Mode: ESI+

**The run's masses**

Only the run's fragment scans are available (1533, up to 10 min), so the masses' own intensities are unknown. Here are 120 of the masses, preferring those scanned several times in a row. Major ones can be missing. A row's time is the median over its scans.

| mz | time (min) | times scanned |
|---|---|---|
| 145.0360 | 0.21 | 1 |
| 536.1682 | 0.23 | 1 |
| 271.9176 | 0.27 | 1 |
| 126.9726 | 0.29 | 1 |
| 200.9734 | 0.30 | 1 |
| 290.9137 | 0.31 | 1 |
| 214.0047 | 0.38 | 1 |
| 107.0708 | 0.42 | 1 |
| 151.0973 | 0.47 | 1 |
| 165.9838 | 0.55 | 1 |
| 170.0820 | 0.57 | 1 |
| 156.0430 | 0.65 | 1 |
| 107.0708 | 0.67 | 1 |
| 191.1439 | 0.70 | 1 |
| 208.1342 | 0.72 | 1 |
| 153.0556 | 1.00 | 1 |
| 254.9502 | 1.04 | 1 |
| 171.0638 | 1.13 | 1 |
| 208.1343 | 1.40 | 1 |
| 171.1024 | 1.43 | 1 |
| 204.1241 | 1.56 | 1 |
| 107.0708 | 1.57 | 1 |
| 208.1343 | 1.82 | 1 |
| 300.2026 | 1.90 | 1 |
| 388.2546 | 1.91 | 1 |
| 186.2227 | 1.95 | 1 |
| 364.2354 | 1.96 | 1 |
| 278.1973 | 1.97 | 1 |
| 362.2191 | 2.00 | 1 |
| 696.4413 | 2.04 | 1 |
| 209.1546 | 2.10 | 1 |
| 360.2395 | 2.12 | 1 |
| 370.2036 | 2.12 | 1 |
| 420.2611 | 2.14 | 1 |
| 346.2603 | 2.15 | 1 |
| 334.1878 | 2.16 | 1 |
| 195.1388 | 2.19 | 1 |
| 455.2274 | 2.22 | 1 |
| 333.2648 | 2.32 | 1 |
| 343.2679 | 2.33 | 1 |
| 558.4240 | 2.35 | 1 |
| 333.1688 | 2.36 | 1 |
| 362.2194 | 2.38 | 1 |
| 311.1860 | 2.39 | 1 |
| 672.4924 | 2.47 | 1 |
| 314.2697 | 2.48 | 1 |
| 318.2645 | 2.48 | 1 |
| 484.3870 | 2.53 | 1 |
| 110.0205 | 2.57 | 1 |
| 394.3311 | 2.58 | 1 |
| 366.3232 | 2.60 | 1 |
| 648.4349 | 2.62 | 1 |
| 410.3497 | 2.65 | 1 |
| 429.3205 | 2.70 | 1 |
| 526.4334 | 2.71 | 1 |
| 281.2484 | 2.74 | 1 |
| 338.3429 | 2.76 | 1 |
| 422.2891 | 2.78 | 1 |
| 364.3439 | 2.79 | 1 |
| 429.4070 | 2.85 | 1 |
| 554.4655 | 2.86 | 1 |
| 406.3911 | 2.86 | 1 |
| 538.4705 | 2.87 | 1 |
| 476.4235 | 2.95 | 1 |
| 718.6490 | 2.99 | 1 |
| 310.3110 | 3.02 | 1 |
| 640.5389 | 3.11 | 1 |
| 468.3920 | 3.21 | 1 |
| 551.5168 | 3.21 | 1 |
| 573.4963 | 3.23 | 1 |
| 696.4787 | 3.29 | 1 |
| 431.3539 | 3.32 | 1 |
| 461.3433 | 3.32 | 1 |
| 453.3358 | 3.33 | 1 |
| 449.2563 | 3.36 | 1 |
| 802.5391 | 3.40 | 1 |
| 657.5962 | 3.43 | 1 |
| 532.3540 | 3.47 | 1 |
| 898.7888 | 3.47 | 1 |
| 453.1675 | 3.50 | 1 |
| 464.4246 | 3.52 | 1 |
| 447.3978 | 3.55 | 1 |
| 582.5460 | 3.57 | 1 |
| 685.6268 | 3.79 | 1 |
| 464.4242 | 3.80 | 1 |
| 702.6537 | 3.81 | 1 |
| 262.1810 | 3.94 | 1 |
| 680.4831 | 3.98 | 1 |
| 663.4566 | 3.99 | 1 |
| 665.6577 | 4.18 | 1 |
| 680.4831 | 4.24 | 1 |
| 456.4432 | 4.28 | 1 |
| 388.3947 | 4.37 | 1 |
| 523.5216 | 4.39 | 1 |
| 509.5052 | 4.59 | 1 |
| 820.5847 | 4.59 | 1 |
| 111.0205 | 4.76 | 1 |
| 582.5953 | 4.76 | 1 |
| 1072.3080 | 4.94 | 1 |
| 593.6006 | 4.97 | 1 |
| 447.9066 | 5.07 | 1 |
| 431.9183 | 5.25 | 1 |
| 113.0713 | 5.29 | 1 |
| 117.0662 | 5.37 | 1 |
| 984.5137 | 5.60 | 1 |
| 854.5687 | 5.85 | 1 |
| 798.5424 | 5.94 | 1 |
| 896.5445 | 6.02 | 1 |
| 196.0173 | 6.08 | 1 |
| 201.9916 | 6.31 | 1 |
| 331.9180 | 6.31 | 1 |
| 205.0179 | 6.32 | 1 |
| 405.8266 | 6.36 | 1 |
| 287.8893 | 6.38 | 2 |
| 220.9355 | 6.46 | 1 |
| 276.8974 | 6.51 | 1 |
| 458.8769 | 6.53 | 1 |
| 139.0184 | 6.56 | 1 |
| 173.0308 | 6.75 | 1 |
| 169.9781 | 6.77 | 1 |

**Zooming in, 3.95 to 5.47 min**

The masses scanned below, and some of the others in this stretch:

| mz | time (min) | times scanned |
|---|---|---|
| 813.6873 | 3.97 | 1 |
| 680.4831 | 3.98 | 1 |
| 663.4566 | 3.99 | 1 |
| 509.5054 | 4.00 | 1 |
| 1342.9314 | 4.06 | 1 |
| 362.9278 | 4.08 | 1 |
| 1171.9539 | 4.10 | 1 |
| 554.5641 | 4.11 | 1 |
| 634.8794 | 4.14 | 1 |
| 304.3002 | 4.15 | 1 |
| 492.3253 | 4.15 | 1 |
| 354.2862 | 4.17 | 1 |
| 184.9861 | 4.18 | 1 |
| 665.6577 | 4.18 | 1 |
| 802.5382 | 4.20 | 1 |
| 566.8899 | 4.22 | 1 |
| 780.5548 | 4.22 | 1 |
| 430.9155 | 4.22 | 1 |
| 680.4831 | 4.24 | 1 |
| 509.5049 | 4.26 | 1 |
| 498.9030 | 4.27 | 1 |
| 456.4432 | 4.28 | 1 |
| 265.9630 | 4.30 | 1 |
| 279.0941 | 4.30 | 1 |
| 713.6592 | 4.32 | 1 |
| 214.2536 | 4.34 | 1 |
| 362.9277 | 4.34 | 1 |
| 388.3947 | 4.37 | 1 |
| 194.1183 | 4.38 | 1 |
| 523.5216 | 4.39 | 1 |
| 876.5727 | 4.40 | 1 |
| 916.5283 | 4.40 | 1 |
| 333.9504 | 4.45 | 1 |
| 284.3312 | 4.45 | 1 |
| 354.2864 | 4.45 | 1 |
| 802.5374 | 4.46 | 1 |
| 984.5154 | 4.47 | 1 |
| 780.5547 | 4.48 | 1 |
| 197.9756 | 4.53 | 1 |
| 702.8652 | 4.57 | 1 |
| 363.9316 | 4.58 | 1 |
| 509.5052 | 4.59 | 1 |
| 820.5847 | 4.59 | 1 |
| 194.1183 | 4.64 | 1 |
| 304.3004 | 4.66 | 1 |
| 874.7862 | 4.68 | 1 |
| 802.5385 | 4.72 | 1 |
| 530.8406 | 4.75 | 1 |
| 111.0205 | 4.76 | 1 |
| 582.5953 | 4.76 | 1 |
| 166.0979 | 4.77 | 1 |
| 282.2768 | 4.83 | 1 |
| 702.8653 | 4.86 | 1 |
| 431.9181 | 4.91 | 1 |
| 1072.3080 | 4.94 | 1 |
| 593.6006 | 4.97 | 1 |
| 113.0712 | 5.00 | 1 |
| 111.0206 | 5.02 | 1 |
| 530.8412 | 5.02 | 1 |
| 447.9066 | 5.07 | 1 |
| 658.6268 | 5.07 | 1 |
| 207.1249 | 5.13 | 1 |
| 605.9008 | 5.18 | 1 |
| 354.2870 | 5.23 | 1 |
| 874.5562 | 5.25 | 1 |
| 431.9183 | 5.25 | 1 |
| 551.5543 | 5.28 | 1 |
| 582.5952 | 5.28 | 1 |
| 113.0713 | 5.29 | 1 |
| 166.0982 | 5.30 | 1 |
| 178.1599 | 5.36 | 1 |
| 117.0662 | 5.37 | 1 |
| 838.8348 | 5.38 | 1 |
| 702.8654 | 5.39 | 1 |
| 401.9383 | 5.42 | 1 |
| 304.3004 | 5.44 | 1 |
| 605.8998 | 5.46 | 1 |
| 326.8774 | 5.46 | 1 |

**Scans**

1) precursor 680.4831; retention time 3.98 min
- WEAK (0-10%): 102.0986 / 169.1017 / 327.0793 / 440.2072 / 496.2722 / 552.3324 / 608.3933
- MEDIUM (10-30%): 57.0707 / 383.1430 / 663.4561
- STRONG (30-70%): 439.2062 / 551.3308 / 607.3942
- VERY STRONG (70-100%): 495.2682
Precursor loses NH3 to 663.4561. [M+NH4]+ of C42H63O4P, probably Tris(2,4-di-tert-butylphenyl)phosphate, CC(C)(C)c1ccc(OP(=O)(Oc2ccc(C(C)(C)C)cc2C(C)(C)C)Oc2ccc(C(C)(C)C)cc2C(C)(C)C)c(C(C)(C)C)c1. Estimated probability 0.85. Likely class: Organic phosphoric acids and derivatives.
Candidates for C42H63O4P [M+NH4]+, with the chance of each: Tris(2,4-di-tert-butylphenyl)phosphate, CC(C)(C)c1ccc(OP(=O)(Oc2ccc(C(C)(C)C)cc2C(C)(C)C)Oc2ccc(C(C)(C)C)cc2C(C)(C)C)c(C(C)(C)C)c1: 0.85; other: 0.15

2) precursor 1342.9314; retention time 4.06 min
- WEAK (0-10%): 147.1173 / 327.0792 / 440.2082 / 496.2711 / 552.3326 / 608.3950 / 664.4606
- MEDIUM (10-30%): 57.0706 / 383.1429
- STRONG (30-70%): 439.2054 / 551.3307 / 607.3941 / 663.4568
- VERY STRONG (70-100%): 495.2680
Appears at about the same time as scan 1, and together they fit one molecule, C42H63O4P, as [M+NH4]+ there and [2M+NH4]+ here. [2M+NH4]+ of C42H63O4P, probably Tris(2,4-di-tert-butylphenyl)phosphate, CC(C)(C)c1ccc(OP(=O)(Oc2ccc(C(C)(C)C)cc2C(C)(C)C)Oc2ccc(C(C)(C)C)cc2C(C)(C)C)c(C(C)(C)C)c1. Estimated probability 0.78. Likely class: Organic phosphoric acids and derivatives. Another ion of the same compound would help confirm this.

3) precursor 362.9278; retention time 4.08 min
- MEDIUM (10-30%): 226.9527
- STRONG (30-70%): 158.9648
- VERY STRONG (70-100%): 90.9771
Reads as salt cluster ion. Estimated probability 0.80.

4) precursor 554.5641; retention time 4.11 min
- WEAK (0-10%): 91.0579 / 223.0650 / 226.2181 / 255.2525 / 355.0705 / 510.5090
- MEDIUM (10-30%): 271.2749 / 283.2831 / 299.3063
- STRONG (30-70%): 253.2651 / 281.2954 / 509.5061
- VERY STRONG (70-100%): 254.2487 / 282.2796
Precursor loses C2H7N to 509.5061. Candidate ion formulas, none certain: C34H72N3O2+ 0.17. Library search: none.

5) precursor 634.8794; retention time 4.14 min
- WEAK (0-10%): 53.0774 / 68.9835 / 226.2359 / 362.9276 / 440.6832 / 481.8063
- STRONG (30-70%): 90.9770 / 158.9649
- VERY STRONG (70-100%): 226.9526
Reads as salt cluster ion. Estimated probability 0.80.

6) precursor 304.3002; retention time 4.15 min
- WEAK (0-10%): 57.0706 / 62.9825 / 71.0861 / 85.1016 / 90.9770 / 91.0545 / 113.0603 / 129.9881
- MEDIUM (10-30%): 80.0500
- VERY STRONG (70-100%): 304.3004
Cetylpyridinium, CCCCCCCCCCCCCCCC[n+]1ccccc1 or a close isomer (C21H38N, [M]+). Estimated probability 0.91.

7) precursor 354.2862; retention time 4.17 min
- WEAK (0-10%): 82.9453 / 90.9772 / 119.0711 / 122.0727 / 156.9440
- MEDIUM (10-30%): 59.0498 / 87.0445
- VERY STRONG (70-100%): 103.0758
C17H40NO6+; most likely C17H36O6 as [M+NH4]+. No structure assigned. Estimated probability 0.93.
Candidates for C17H36O6 [M+NH4]+, with the chance of each: CCCCOCCOCCOCOCCOCCOCCCC: 0.41; other: 0.59

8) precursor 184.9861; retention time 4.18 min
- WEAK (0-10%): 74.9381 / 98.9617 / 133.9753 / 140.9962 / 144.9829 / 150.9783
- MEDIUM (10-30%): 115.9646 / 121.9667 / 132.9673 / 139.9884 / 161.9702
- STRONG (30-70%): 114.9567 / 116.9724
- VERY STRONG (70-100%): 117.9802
Reads as inorganic or metal-containing ion. Estimated probability 0.80.

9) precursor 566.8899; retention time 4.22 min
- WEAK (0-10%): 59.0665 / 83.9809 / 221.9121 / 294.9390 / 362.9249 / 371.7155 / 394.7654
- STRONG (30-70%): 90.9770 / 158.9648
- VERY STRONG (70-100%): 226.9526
Reads as salt cluster ion. Estimated probability 0.80.

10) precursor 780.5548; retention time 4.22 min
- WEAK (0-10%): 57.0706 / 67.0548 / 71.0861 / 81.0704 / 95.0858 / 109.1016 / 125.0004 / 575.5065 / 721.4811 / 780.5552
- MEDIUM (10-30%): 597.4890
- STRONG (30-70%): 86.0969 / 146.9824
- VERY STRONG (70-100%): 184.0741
The ion is C42H80NNaO8P+. Estimated probability 0.99. Likely class: Glycerophospholipids.

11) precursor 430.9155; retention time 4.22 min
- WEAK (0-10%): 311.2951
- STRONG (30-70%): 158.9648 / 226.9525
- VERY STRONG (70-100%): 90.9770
Reads as salt cluster ion. Estimated probability 0.84.

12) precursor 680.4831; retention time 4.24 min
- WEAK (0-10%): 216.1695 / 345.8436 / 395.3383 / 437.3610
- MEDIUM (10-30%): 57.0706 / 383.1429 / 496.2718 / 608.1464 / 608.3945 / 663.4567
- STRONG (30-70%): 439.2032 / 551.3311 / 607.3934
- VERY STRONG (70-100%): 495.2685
Precursor loses NH3 to 663.4567. [M+NH4]+ of C42H63O4P, probably Tris(2,4-di-tert-butylphenyl)phosphate, CC(C)(C)c1ccc(OP(=O)(Oc2ccc(C(C)(C)C)cc2C(C)(C)C)Oc2ccc(C(C)(C)C)cc2C(C)(C)C)c(C(C)(C)C)c1. Estimated probability 0.84.
Candidates for C42H63O4P [M+NH4]+, with the chance of each: Tris(2,4-di-tert-butylphenyl)phosphate, CC(C)(C)c1ccc(OP(=O)(Oc2ccc(C(C)(C)C)cc2C(C)(C)C)Oc2ccc(C(C)(C)C)cc2C(C)(C)C)c(C(C)(C)C)c1: 0.84; other: 0.16

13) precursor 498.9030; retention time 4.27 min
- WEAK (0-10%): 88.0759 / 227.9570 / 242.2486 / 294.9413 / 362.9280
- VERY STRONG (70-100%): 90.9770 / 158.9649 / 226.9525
Reads as salt cluster ion. Estimated probability 0.96.

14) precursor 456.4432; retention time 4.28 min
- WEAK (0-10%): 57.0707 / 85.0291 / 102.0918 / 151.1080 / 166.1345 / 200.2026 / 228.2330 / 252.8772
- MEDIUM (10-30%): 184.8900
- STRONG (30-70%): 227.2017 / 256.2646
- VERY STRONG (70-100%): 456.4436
The ion is C28H58NO3+. Estimated probability 0.96.

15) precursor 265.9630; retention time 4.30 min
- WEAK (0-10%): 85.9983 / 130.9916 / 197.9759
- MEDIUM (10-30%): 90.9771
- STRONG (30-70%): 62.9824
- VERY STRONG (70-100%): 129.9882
Reads as inorganic or metal-containing ion. Estimated probability 0.80.

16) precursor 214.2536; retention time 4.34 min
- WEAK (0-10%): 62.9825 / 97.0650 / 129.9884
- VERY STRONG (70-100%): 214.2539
The ion is C14H32N+.

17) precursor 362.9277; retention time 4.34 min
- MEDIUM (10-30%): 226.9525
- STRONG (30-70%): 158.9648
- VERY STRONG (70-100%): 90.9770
Reads as salt cluster ion. Estimated probability 0.94.

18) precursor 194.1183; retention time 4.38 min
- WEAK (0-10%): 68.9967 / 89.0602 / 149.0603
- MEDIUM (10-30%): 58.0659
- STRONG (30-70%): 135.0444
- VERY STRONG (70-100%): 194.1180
C11H16NO2+; most likely C11H15NO2 as [M+H]+. No structure assigned. Estimated probability 0.92.
Candidates for C11H15NO2 [M+H]+, with the chance of each: 1,3-Benzodioxolylbutanamine, CCC(N)Cc1ccc2c(c1)OCO2: 0.14; 3-[[ethyl(methyl)amino]methyl]benzoic acid, CCN(C)Cc1cccc(C(=O)O)c1: 0.04; other: 0.82

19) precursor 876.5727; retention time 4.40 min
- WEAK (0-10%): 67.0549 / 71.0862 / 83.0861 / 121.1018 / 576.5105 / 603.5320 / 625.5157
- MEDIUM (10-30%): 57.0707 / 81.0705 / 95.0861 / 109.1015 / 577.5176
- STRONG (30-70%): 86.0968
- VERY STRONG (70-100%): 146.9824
By mass alone: 109.1015 C8H13+, 95.0861 C7H11+, 86.0968 C5H12N+, 81.0705 C6H9+, 57.0707 C4H9+. Formula: undetermined. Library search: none.

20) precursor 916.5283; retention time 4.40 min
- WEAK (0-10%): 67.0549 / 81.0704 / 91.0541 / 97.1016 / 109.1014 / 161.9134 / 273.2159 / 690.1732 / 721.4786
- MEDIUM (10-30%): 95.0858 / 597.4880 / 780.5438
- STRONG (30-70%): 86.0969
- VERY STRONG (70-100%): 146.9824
By mass alone: 109.1014 C8H13+, 95.0858 C7H11+, 86.0969 C5H12N+, 81.0704 C6H9+, 67.0549 C5H7+. Formula: undetermined. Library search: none.

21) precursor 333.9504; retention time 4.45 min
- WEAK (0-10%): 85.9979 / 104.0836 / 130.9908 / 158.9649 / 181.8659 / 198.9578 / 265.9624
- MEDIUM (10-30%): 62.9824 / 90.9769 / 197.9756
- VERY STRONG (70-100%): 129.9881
Reads as inorganic or metal-containing ion. Estimated probability 0.80.

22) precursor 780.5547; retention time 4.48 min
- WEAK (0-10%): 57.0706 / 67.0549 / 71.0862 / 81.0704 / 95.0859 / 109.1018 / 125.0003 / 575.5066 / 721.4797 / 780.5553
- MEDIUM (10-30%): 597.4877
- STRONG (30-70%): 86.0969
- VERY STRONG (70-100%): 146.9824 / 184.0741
The ion is C42H80NNaO8P+. Estimated probability 0.99. Likely class: Glycerophospholipids.

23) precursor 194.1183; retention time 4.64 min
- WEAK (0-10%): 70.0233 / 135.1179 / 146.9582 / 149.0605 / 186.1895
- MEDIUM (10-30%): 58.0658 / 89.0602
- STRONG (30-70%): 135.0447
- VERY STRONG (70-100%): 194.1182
The ion is C11H16NO2+. Estimated probability 0.99.
Candidates, with the chance of each: (3-carboxyphenyl)methyl-trimethylazanium, C[N+](C)(C)Cc1cccc(C(=O)O)c1 as [M]+: 0.22; (4-carboxyphenyl)methyl-trimethylazanium, C[N+](C)(C)Cc1ccc(C(=O)O)cc1 as [M]+: 0.17; 1,3-Benzodioxolylbutanamine, CCC(N)Cc1ccc2c(c1)OCO2 as [M+H]+: 0.11; C[N+](C)(C)CC(=O)c1ccc(O)cc1 as [M]+ (in silico): 0.03; other: 0.47

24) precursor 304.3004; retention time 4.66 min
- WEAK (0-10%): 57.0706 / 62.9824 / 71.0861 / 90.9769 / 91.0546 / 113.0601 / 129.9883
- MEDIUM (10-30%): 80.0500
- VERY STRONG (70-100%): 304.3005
Cetylpyridinium, CCCCCCCCCCCCCCCC[n+]1ccccc1 or a close isomer (C21H38N, [M]+). Estimated probability 0.91. Likely class: Pyridines and derivatives.

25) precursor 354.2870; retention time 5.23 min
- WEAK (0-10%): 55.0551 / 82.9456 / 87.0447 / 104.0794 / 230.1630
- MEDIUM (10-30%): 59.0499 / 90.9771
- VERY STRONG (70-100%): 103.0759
C17H40NO6+; most likely C17H36O6 as [M+NH4]+. No structure assigned. Estimated probability 0.85.
Candidates for C17H36O6 [M+NH4]+, with the chance of each: CCCCCCOCCOCCOCCOCCOCCOC: 0.15; other: 0.85

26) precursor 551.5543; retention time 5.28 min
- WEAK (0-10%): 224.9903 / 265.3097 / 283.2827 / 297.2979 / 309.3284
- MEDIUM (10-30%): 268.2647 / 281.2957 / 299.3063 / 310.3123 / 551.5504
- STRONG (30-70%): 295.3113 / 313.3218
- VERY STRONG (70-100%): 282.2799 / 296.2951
Tentatively N-[2-(hexadecanoylamino)ethyl]heptadecanamide, CCCCCCCCCCCCCCCCC(=O)NCCNC(=O)CCCCCCCCCCCCCCC or a related isomer (C35H70N2O2, [M+H]+). Estimated probability 0.57.

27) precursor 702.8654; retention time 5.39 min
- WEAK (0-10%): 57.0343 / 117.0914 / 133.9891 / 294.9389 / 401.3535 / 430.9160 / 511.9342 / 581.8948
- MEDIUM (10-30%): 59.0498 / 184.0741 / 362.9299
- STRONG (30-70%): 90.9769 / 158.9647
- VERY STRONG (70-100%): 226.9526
By mass alone: 117.0914 C6H13O2+, 59.0498 C3H7O+. Formula: undetermined. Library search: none.

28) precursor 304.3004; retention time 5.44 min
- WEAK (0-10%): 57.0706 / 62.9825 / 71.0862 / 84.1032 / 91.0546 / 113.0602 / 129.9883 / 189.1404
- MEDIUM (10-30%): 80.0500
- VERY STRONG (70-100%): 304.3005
Cetylpyridinium, CCCCCCCCCCCCCCCC[n+]1ccccc1 or a close isomer (C21H38N, [M]+). Estimated probability 0.90.

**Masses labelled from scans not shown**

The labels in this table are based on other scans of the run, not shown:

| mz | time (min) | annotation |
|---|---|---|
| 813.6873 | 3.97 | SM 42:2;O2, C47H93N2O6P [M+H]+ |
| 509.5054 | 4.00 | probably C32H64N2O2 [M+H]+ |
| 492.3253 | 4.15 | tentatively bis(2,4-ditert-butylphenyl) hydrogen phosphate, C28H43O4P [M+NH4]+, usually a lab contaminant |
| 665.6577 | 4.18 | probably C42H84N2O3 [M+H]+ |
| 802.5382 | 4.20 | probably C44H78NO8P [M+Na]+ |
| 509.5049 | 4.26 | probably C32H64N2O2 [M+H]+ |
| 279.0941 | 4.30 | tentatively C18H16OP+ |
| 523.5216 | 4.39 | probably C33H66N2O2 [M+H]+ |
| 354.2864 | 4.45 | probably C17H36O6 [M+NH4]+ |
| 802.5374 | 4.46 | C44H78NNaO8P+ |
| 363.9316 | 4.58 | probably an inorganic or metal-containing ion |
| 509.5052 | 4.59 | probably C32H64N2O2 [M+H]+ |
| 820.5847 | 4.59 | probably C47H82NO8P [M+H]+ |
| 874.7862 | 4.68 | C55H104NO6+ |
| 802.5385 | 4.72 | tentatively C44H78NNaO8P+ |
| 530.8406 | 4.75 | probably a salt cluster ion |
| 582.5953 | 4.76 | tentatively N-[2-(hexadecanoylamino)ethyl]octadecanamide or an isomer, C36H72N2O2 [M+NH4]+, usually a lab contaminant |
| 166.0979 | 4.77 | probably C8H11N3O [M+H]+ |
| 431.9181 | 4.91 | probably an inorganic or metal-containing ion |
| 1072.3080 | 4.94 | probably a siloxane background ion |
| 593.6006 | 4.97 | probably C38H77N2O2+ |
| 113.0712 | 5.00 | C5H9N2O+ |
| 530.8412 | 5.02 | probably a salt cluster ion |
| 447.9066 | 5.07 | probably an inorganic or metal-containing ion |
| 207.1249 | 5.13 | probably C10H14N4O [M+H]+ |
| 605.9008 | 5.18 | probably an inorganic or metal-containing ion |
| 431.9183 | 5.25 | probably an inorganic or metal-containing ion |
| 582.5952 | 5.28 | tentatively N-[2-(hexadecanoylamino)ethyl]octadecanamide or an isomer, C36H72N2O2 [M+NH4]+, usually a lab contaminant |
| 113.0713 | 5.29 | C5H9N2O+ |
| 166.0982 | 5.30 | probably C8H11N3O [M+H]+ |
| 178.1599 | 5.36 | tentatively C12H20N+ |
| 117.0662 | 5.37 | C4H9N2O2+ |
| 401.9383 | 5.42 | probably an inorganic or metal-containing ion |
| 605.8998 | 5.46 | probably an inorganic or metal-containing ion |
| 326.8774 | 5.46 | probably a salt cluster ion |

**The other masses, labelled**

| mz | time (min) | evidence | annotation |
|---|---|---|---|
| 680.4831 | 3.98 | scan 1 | likely Tris(2,4-di-tert-butylphenyl)phosphate, C42H63O4P [M+NH4]+, usually a lab contaminant |
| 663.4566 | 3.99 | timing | probably [M+H]+ of the molecule that gives 680.4831 (likely Tris(2,4-di-tert-butylphenyl)phosphate), usually a lab contaminant |
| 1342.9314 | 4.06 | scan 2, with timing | probably [2M+NH4]+ of the molecule that gives 680.4831 (likely Tris(2,4-di-tert-butylphenyl)phosphate), usually a lab contaminant |
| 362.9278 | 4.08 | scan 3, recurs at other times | probably a salt cluster ion (perhaps background, or a peak's tail) |
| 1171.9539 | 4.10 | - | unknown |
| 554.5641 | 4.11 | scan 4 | unknown |
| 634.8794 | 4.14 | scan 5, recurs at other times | probably a salt cluster ion (perhaps background, or a peak's tail) |
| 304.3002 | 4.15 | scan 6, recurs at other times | Cetylpyridinium or an isomer, C21H38N [M]+, usually a lab contaminant (perhaps background, or a peak's tail) |
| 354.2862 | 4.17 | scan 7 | probably C17H36O6 [M+NH4]+ |
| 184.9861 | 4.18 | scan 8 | probably an inorganic or metal-containing ion |
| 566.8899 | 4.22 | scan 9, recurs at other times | probably a salt cluster ion (perhaps background, or a peak's tail) |
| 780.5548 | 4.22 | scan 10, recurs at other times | C42H80NNaO8P+ (perhaps background, or a peak's tail) |
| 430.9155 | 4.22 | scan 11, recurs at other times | probably a salt cluster ion (perhaps background, or a peak's tail) |
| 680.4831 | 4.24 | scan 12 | likely Tris(2,4-di-tert-butylphenyl)phosphate, C42H63O4P [M+NH4]+, usually a lab contaminant |
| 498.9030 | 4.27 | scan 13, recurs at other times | probably a salt cluster ion (perhaps background, or a peak's tail) |
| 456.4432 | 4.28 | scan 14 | C28H58NO3+ |
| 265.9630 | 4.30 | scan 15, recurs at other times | probably an inorganic or metal-containing ion (perhaps background, or a peak's tail) |
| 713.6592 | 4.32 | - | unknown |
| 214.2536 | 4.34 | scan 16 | probably C14H32N+ |
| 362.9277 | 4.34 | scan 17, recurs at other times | probably a salt cluster ion (perhaps background, or a peak's tail) |
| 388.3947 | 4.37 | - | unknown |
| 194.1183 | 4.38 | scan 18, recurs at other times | probably C11H15NO2 [M+H]+ (perhaps background, or a peak's tail) |
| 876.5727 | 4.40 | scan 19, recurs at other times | unknown (perhaps background, or a peak's tail) |
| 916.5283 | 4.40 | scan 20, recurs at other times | unknown (perhaps background, or a peak's tail) |
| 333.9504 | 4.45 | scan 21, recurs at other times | probably an inorganic or metal-containing ion (perhaps background, or a peak's tail) |
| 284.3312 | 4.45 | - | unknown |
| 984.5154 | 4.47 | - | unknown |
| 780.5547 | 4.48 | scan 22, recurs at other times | C42H80NNaO8P+ (perhaps background, or a peak's tail) |
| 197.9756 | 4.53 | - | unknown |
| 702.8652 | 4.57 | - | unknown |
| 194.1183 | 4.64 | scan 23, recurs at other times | C11H16NO2+ (perhaps background, or a peak's tail) |
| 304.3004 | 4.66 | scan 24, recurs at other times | Cetylpyridinium or an isomer, C21H38N [M]+, usually a lab contaminant (perhaps background, or a peak's tail) |
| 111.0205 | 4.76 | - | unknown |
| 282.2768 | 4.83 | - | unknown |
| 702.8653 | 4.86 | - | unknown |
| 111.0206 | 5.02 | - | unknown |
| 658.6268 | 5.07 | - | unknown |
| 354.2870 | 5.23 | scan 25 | probably C17H36O6 [M+NH4]+ |
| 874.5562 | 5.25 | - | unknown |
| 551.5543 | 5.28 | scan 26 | tentatively N-[2-(hexadecanoylamino)ethyl]heptadecanamide or an isomer, C35H70N2O2 [M+H]+, usually a lab contaminant |
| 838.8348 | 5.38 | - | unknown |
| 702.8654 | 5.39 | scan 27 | unknown |
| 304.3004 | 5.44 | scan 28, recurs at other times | Cetylpyridinium or an isomer, C21H38N [M]+, usually a lab contaminant (perhaps background, or a peak's tail) |

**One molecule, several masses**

- At 3.98 min, 3 masses probably come from one molecule, likely Tris(2,4-di-tert-butylphenyl)phosphate (C42H63O4P), usually a lab contaminant: 680.4831 [M+NH4]+, 663.4566 [M+H]+ and 1342.9314 [2M+NH4]+.